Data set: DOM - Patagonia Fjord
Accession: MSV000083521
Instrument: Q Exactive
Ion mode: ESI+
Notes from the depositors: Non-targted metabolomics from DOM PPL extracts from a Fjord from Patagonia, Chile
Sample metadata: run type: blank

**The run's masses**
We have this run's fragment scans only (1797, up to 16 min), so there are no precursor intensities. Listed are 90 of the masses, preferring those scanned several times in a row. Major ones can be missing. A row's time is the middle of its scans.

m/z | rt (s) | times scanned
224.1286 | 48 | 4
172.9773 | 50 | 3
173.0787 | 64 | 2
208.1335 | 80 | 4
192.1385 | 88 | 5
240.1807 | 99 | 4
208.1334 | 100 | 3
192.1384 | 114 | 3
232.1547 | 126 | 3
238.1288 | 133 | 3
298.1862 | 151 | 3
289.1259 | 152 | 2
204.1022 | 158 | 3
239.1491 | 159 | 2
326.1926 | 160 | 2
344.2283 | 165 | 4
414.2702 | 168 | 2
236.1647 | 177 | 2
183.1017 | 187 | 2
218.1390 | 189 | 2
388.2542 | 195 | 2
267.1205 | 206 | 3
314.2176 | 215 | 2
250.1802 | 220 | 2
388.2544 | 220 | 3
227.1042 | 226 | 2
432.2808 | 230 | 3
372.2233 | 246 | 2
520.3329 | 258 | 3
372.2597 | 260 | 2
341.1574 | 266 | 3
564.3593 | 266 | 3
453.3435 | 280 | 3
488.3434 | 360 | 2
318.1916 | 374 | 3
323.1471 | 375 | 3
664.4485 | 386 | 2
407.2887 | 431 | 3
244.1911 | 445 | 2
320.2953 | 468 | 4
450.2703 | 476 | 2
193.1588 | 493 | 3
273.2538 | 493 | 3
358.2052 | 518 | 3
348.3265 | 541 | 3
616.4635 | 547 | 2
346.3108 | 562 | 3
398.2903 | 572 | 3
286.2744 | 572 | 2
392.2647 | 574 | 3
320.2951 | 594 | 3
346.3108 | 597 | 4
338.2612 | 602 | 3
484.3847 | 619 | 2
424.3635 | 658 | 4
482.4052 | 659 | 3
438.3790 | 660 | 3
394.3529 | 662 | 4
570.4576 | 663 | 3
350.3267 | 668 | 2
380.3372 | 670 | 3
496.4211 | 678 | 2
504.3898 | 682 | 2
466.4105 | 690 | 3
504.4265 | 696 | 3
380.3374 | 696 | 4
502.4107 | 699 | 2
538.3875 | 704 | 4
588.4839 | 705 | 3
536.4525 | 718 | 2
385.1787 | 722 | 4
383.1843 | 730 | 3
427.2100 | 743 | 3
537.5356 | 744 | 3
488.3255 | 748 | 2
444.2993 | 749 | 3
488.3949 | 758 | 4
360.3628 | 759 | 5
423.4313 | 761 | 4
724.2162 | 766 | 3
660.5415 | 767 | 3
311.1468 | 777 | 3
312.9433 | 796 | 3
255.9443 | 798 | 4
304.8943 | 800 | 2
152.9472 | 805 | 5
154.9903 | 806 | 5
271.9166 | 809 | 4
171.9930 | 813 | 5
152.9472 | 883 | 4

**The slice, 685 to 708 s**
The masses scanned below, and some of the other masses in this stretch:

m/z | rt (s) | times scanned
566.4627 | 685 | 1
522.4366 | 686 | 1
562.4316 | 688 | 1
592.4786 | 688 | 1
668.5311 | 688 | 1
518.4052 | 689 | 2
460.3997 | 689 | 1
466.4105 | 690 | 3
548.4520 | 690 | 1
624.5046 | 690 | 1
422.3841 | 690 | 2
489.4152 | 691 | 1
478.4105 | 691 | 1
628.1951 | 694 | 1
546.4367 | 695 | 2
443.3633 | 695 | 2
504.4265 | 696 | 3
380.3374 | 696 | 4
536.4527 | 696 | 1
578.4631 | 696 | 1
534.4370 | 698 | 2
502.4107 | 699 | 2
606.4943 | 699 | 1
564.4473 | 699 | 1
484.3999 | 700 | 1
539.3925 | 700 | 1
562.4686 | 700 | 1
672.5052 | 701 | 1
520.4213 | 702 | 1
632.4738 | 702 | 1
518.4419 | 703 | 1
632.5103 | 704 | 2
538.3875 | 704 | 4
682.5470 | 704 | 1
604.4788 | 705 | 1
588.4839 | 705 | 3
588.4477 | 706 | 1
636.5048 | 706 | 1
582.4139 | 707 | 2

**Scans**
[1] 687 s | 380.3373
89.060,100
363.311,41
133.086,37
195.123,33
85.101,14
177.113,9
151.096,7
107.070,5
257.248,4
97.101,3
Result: Likely 3,6,9,12-Tetraoxatetracosan-1-ol, CCCCCCCCCCCCOCCOCCOCCOCCO or a close isomer (C20H42O5, [M+NH4]+). Confidence 0.83. Likely class: Organooxygen compounds.
Fragment ions: m/z 85.101 C6H13+ | m/z 107.070 C4H11O3+ | m/z 151.096 C6H15O4+ | m/z 195.123 C8H19O5+ | m/z 363.311 C20H43O5+ (NH3 lost)

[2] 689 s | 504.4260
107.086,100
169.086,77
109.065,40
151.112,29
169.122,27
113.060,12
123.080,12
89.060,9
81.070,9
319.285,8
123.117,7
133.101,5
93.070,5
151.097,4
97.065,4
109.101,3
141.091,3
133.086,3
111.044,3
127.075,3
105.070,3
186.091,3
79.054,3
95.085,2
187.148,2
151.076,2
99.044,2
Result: Likely formula C28H54O6 ([M+NH4]+, ion C28H58NO6+). Confidence 0.73.
Fragment ions: m/z 81.070 C6H9+ | m/z 93.070 C7H9+ | m/z 97.065 C6H9O+ | m/z 107.086 C8H11+ | m/z 109.065 C7H9O+ | m/z 113.060 C6H9O2+ | m/z 123.080 C8H11O+ | m/z 123.117 C9H15+ | m/z 133.101 C10H13+ | m/z 151.097 C6H15O4+ | m/z 151.112 C10H15O+ | m/z 169.086 C9H13O3+ | m/z 169.122 C10H17O2+ | m/z 319.285 C18H39O4+

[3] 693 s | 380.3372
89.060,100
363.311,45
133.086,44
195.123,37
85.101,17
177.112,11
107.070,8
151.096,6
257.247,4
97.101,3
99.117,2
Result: Likely 3,6,9,12-Tetraoxatetracosan-1-ol, CCCCCCCCCCCCOCCOCCOCCOCCO or a close isomer (C20H42O5, [M+NH4]+). Confidence 0.83. Likely class: Organooxygen compounds.
Fragment ions: m/z 85.101 C6H13+ | m/z 107.070 C4H11O3+ | m/z 151.096 C6H15O4+ | m/z 195.123 C8H19O5+ | m/z 363.311 C20H43O5+ (NH3 lost)

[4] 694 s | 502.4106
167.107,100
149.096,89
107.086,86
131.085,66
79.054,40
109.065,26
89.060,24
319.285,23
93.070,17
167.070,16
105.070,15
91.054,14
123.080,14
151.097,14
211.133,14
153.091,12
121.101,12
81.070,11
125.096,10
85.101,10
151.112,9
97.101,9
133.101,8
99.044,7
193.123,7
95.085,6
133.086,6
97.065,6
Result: Composition C28H56NO6+; not identified further. A better scan would help confirm this. Confidence 0.92.
Fragment ions: m/z 79.054 C6H7+ | m/z 81.070 C6H9+ | m/z 85.101 C6H13+ | m/z 91.054 C7H7+ | m/z 93.070 C7H9+ | m/z 95.085 C7H11+ | m/z 97.065 C6H9O+ | m/z 97.101 C7H13+ | m/z 99.044 C5H7O2+ | m/z 105.070 C8H9+ | m/z 107.086 C8H11+ | m/z 109.065 C7H9O+ | m/z 121.101 C9H13+ | m/z 123.080 C8H11O+ | m/z 125.096 C8H13O+ | m/z 131.085 C10H11+ | m/z 133.101 C10H13+ | m/z 149.096 C10H13O+ | m/z 151.097 C6H15O4+ | m/z 151.112 C10H15O+ | m/z 153.091 C9H13O2+ | m/z 167.070 C9H11O3+ | m/z 167.107 C10H15O2+ | m/z 193.123 C12H17O2+ | m/z 211.133 C12H19O3+ | m/z 319.285 C18H39O4+

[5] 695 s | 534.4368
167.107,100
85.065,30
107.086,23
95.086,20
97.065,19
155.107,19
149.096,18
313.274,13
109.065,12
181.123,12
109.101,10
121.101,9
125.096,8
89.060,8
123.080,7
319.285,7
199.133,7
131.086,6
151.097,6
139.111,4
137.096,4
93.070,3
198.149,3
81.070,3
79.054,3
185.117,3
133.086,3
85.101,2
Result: Tentative composition C29H60NO7+. Confidence 0.65.
Fragment ions: m/z 85.065 C5H9O+ | m/z 95.086 C7H11+ | m/z 97.065 C6H9O+ | m/z 107.086 C8H11+ | m/z 109.065 C7H9O+ | m/z 109.101 C8H13+ | m/z 121.101 C9H13+ | m/z 123.080 C8H11O+ | m/z 125.096 C8H13O+ | m/z 131.086 C10H11+ | m/z 139.111 C9H15O+ | m/z 149.096 C10H13O+ | m/z 151.097 C6H15O4+ | m/z 155.107 C9H15O2+ | m/z 167.107 C10H15O2+ | m/z 181.123 C11H17O2+ | m/z 199.133 C11H19O3+ | m/z 313.274 C19H37O3+ | m/z 319.285 C18H39O4+

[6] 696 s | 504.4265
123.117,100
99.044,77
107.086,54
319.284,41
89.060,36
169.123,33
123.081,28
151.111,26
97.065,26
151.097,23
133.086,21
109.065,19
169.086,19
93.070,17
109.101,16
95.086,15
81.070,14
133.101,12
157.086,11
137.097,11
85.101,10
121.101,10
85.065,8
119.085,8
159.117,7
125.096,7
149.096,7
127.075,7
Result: Likely formula C28H54O6 ([M+NH4]+, ion C28H58NO6+). Confidence 0.72.
Fragment ions: m/z 81.070 C6H9+ | m/z 85.065 C5H9O+ | m/z 85.101 C6H13+ | m/z 93.070 C7H9+ | m/z 95.086 C7H11+ | m/z 97.065 C6H9O+ | m/z 99.044 C5H7O2+ | m/z 107.086 C8H11+ | m/z 109.065 C7H9O+ | m/z 109.101 C8H13+ | m/z 119.085 C9H11+ | m/z 121.101 C9H13+ | m/z 123.081 C8H11O+ | m/z 123.117 C9H15+ | m/z 125.096 C8H13O+ | m/z 127.075 C7H11O2+ | m/z 133.101 C10H13+ | m/z 137.097 C9H13O+ | m/z 149.096 C10H13O+ | m/z 151.097 C6H15O4+ | m/z 157.086 C8H13O3+ | m/z 159.117 C12H15+ | m/z 169.086 C9H13O3+ | m/z 169.123 C10H17O2+ | m/z 319.284 C18H39O4+

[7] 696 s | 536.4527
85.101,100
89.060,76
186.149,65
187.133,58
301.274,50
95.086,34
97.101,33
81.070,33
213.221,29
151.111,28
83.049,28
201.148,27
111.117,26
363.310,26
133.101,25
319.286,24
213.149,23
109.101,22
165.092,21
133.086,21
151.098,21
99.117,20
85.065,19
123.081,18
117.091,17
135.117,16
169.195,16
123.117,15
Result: Composition C29H62NO7+; not identified further. This ion alone may not settle the call. Confidence 0.95.
Fragment ions: m/z 81.070 C6H9+ | m/z 83.049 C5H7O+ | m/z 85.065 C5H9O+ | m/z 85.101 C6H13+ | m/z 95.086 C7H11+ | m/z 97.101 C7H13+ | m/z 99.117 C7H15+ | m/z 109.101 C8H13+ | m/z 111.117 C8H15+ | m/z 117.091 C6H13O2+ | m/z 123.081 C8H11O+ | m/z 123.117 C9H15+ | m/z 133.101 C10H13+ | m/z 135.117 C10H15+ | m/z 151.098 C9H13NO+• | m/z 151.111 C10H15O+ | m/z 165.092 C10H13O2+ | m/z 169.195 C12H25+ | m/z 186.149 C10H20NO2+ | m/z 187.133 C10H19O3+ | m/z 201.148 C11H21O3+ | m/z 213.149 C12H21O3+ | m/z 213.221 C14H29O+ | m/z 301.274 C18H37O3+ | m/z 319.286 C18H39O4+ | m/z 363.310 C20H43O5+

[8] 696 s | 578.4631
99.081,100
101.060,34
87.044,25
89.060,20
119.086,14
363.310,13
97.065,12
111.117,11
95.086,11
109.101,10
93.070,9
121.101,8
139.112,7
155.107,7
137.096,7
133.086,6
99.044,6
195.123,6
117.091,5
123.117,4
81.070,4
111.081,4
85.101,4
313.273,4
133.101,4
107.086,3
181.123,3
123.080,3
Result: Tentative composition C31H64NO8+. Confidence 0.58.
Fragment ions: m/z 81.070 C6H9+ | m/z 87.044 C4H7O2+ | m/z 93.070 C7H9+ | m/z 95.086 C7H11+ | m/z 97.065 C6H9O+ | m/z 99.044 C5H7O2+ | m/z 99.081 C6H11O+ | m/z 101.060 C5H9O2+ | m/z 109.101 C8H13+ | m/z 111.117 C8H15+ | m/z 117.091 C6H13O2+ | m/z 119.086 C9H11+ | m/z 121.101 C9H13+ | m/z 123.117 C9H15+ | m/z 137.096 C9H13O+ | m/z 139.112 C9H15O+ | m/z 155.107 C9H15O2+ | m/z 195.123 C8H19O5+ | m/z 363.310 C20H43O5+

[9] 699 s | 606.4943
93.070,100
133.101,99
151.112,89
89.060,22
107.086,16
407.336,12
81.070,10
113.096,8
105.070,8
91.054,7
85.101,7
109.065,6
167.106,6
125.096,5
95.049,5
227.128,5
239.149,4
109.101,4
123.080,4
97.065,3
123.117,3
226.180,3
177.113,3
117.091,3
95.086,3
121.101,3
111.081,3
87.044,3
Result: Ranked ion formulas (unconfirmed): C33H68NO8+ 0.86. If right, neutral C33H64O8, [M+NH4]+. Under C33H68NO8+: assigned ions: 407.336 C22H47O6+, 239.149 C10H23O6+, 227.128 C12H19O4+, 167.106 C10H15O2+, 151.112 C10H15O+, 133.101 C10H13+, 125.096 C8H13O+, 113.096 C7H13O+, 109.101 C8H13+, 109.065 C7H9O+, 107.086 C8H11+, 105.070 C8H9+, 95.049 C6H7O+, 93.070 C7H9+, 91.054 C7H7+, 85.101 C6H13+, 81.070 C6H9+. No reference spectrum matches.

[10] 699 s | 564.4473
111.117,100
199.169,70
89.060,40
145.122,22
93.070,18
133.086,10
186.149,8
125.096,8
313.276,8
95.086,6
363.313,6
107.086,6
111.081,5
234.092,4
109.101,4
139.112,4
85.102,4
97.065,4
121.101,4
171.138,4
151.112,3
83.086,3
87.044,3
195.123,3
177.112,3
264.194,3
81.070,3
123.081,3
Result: Tentative composition C30H62NO8+. This ion alone may not settle the call. Confidence 0.88.
Fragment ions: m/z 93.070 C7H9+ | m/z 95.086 C7H11+ | m/z 107.086 C8H11+ | m/z 109.101 C8H13+ | m/z 111.081 C7H11O+ | m/z 111.117 C8H15+ | m/z 125.096 C8H13O+ | m/z 145.122 C8H17O2+ | m/z 186.149 C10H20NO2+ | m/z 199.169 C12H23O2+

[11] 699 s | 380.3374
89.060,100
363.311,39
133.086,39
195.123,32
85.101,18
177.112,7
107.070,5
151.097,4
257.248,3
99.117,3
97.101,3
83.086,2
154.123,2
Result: Likely 3,6,9,12-Tetraoxatetracosan-1-ol, CCCCCCCCCCCCOCCOCCOCCOCCO or a close isomer (C20H42O5, [M+NH4]+). Confidence 0.83. Likely class: Organooxygen compounds.
Fragment ions: m/z 85.101 C6H13+ | m/z 107.070 C4H11O3+ | m/z 151.097 C6H15O4+ | m/z 195.123 C8H19O5+ | m/z 363.311 C20H43O5+ (NH3 lost)

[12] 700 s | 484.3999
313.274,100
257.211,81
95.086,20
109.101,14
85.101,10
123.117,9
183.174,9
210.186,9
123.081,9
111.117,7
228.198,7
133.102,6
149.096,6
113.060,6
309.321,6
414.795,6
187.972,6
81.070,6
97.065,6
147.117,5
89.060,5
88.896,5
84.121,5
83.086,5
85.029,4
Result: Composition C28H54NO5+; not identified further. Confidence 0.96. Likely class: Glycerolipids.
Fragment ions: m/z 81.070 C6H9+ | m/z 83.086 C6H11+ | m/z 85.029 C4H5O2+ | m/z 85.101 C6H13+ | m/z 95.086 C7H11+ | m/z 97.065 C6H9O+ | m/z 109.101 C8H13+ | m/z 111.117 C8H15+ | m/z 113.060 C6H9O2+ | m/z 123.081 C8H11O+ | m/z 123.117 C9H15+ | m/z 133.102 C10H13+ | m/z 147.117 C11H15+ | m/z 149.096 C10H13O+ | m/z 183.174 C12H23O+ | m/z 210.186 C13H24NO+ | m/z 257.211 C15H29O3+ | m/z 313.274 C19H37O3+

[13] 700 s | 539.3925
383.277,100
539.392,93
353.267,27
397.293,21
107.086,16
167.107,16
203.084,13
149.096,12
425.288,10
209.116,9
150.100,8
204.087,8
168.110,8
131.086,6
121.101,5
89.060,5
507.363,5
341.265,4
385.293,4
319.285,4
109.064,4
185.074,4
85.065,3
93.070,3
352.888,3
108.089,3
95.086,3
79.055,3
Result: By mass alone: 149.096 C10H13O+, 131.086 C10H11+, 121.101 C9H13+, 107.086 C8H11+. No confident formula. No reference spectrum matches.

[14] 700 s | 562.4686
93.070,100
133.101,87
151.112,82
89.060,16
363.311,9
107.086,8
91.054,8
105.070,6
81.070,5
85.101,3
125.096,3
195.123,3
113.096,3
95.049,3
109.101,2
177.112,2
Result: Formula only (level 4): C31H60O7, [M+NH4]+.
Fragment ions: m/z 81.070 C6H9+ | m/z 91.054 C7H7+ | m/z 93.070 C7H9+ | m/z 105.070 C8H9+ | m/z 107.086 C8H11+ | m/z 133.101 C10H13+ | m/z 151.112 C10H15O+ | m/z 363.311 C20H43O5+

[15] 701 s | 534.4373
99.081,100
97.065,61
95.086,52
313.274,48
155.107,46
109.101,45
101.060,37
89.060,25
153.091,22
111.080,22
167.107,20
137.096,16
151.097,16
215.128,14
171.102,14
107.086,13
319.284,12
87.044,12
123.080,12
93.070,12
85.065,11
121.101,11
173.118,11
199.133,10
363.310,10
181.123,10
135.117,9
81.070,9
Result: Ranked ion formulas (unconfirmed): C29H60NO7+ 0.82. If right, neutral C29H56O7, [M+NH4]+. Under C29H60NO7+: peaks explained: 363.310 C20H43O5+, 319.284 C18H39O4+, 313.274 C19H37O3+, 215.128 C11H19O4+, 199.133 C11H19O3+, 181.123 C11H17O2+, 173.118 C9H17O3+, 171.102 C9H15O3+, 167.107 C10H15O2+, 155.107 C9H15O2+, 153.091 C9H13O2+, 151.097 C6H15O4+, 137.096 C9H13O+, 135.117 C10H15+, 123.080 C8H11O+, 121.101 C9H13+, 111.080 C7H11O+, 109.101 C8H13+, 107.086 C8H11+, 101.060 C5H9O2+, 99.081 C6H11O+, 97.065 C6H9O+, 95.086 C7H11+, 93.070 C7H9+, 87.044 C4H7O2+, 85.065 C5H9O+, 81.070 C6H9+. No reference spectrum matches.

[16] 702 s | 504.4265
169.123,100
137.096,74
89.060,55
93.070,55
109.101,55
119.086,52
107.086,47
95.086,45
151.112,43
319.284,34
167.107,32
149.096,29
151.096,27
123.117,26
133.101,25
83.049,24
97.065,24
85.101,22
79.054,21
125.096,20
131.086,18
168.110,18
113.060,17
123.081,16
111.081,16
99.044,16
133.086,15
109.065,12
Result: Tentative composition C28H58NO6+. A better scan would help confirm this. Confidence 0.69.
Fragment ions: m/z 79.054 C6H7+ | m/z 83.049 C5H7O+ | m/z 85.101 C6H13+ | m/z 93.070 C7H9+ | m/z 95.086 C7H11+ | m/z 97.065 C6H9O+ | m/z 99.044 C5H7O2+ | m/z 107.086 C8H11+ | m/z 109.065 C7H9O+ | m/z 109.101 C8H13+ | m/z 111.081 C7H11O+ | m/z 113.060 C6H9O2+ | m/z 119.086 C9H11+ | m/z 123.081 C8H11O+ | m/z 123.117 C9H15+ | m/z 125.096 C8H13O+ | m/z 131.086 C10H11+ | m/z 133.101 C10H13+ | m/z 137.096 C9H13O+ | m/z 149.096 C10H13O+ | m/z 151.096 C6H15O4+ | m/z 151.112 C10H15O+ | m/z 167.107 C10H15O2+ | m/z 169.123 C10H17O2+ | m/z 319.284 C18H39O4+

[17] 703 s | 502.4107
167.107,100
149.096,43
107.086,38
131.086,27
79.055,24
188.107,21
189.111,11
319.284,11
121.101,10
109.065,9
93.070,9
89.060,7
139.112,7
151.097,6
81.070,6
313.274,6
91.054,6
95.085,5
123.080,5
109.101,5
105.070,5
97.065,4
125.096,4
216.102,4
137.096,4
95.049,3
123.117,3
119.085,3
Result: Composition C28H56NO6+; not identified further. A better scan would help confirm this. Confidence 0.91.
Fragment ions: m/z 79.055 C6H7+ | m/z 81.070 C6H9+ | m/z 91.054 C7H7+ | m/z 93.070 C7H9+ | m/z 95.085 C7H11+ | m/z 97.065 C6H9O+ | m/z 105.070 C8H9+ | m/z 107.086 C8H11+ | m/z 109.065 C7H9O+ | m/z 109.101 C8H13+ | m/z 121.101 C9H13+ | m/z 123.080 C8H11O+ | m/z 125.096 C8H13O+ | m/z 131.086 C10H11+ | m/z 139.112 C9H15O+ | m/z 149.096 C10H13O+ | m/z 151.097 C6H15O4+ | m/z 167.107 C10H15O2+ | m/z 188.107 C12H14NO+ | m/z 313.274 C19H37O3+ | m/z 319.284 C18H39O4+

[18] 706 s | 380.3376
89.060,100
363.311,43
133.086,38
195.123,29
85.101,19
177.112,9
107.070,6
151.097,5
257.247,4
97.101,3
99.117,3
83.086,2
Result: Likely 3,6,9,12-Tetraoxatetracosan-1-ol, CCCCCCCCCCCCOCCOCCOCCOCCO or a close isomer (C20H42O5, [M+NH4]+). Confidence 0.83. Likely class: Organooxygen compounds.
Fragment ions: m/z 85.101 C6H13+ | m/z 107.070 C4H11O3+ | m/z 151.097 C6H15O4+ | m/z 195.123 C8H19O5+ | m/z 363.311 C20H43O5+ (NH3 lost)

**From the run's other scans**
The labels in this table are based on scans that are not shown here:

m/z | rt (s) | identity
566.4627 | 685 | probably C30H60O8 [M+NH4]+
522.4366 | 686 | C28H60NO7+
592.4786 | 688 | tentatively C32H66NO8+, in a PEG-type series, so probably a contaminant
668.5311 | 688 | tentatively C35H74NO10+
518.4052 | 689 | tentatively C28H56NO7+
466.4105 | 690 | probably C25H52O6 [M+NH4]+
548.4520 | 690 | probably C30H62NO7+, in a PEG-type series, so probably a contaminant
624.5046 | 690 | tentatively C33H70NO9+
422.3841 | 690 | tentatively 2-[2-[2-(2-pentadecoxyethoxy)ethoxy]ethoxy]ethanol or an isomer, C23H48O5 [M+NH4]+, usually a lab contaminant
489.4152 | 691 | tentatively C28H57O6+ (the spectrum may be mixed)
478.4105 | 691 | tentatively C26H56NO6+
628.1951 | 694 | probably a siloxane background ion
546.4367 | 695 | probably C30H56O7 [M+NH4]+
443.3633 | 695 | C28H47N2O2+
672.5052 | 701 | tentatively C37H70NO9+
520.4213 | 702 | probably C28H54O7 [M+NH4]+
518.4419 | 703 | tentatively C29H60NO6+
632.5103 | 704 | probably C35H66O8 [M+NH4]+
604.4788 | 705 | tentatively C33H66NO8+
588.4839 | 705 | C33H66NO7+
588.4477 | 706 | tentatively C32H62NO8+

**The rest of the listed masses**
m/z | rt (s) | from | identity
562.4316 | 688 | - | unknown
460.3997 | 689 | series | likely an ethoxylated polymer, one of a series with steps of C2H4O
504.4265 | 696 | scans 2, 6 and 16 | probably C28H54O6 [M+NH4]+, in a PEG-type series, so probably a contaminant
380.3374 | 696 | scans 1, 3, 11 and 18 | likely 3,6,9,12-Tetraoxatetracosan-1-ol or an isomer, C20H42O5 [M+NH4]+, usually a lab contaminant
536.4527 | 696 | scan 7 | probably C29H62NO7+
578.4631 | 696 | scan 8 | tentatively C31H64NO8+
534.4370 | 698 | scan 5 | tentatively C29H60NO7+
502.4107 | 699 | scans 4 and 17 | probably C28H56NO6+
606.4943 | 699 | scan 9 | unknown
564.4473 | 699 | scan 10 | tentatively C30H62NO8+
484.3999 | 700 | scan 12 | C28H54NO5+
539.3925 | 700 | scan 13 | unknown
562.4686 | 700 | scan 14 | probably C31H60O7 [M+NH4]+
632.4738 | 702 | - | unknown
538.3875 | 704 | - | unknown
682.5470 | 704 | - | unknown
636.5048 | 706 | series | likely an ethoxylated polymer, one of a series with steps of C2H4O
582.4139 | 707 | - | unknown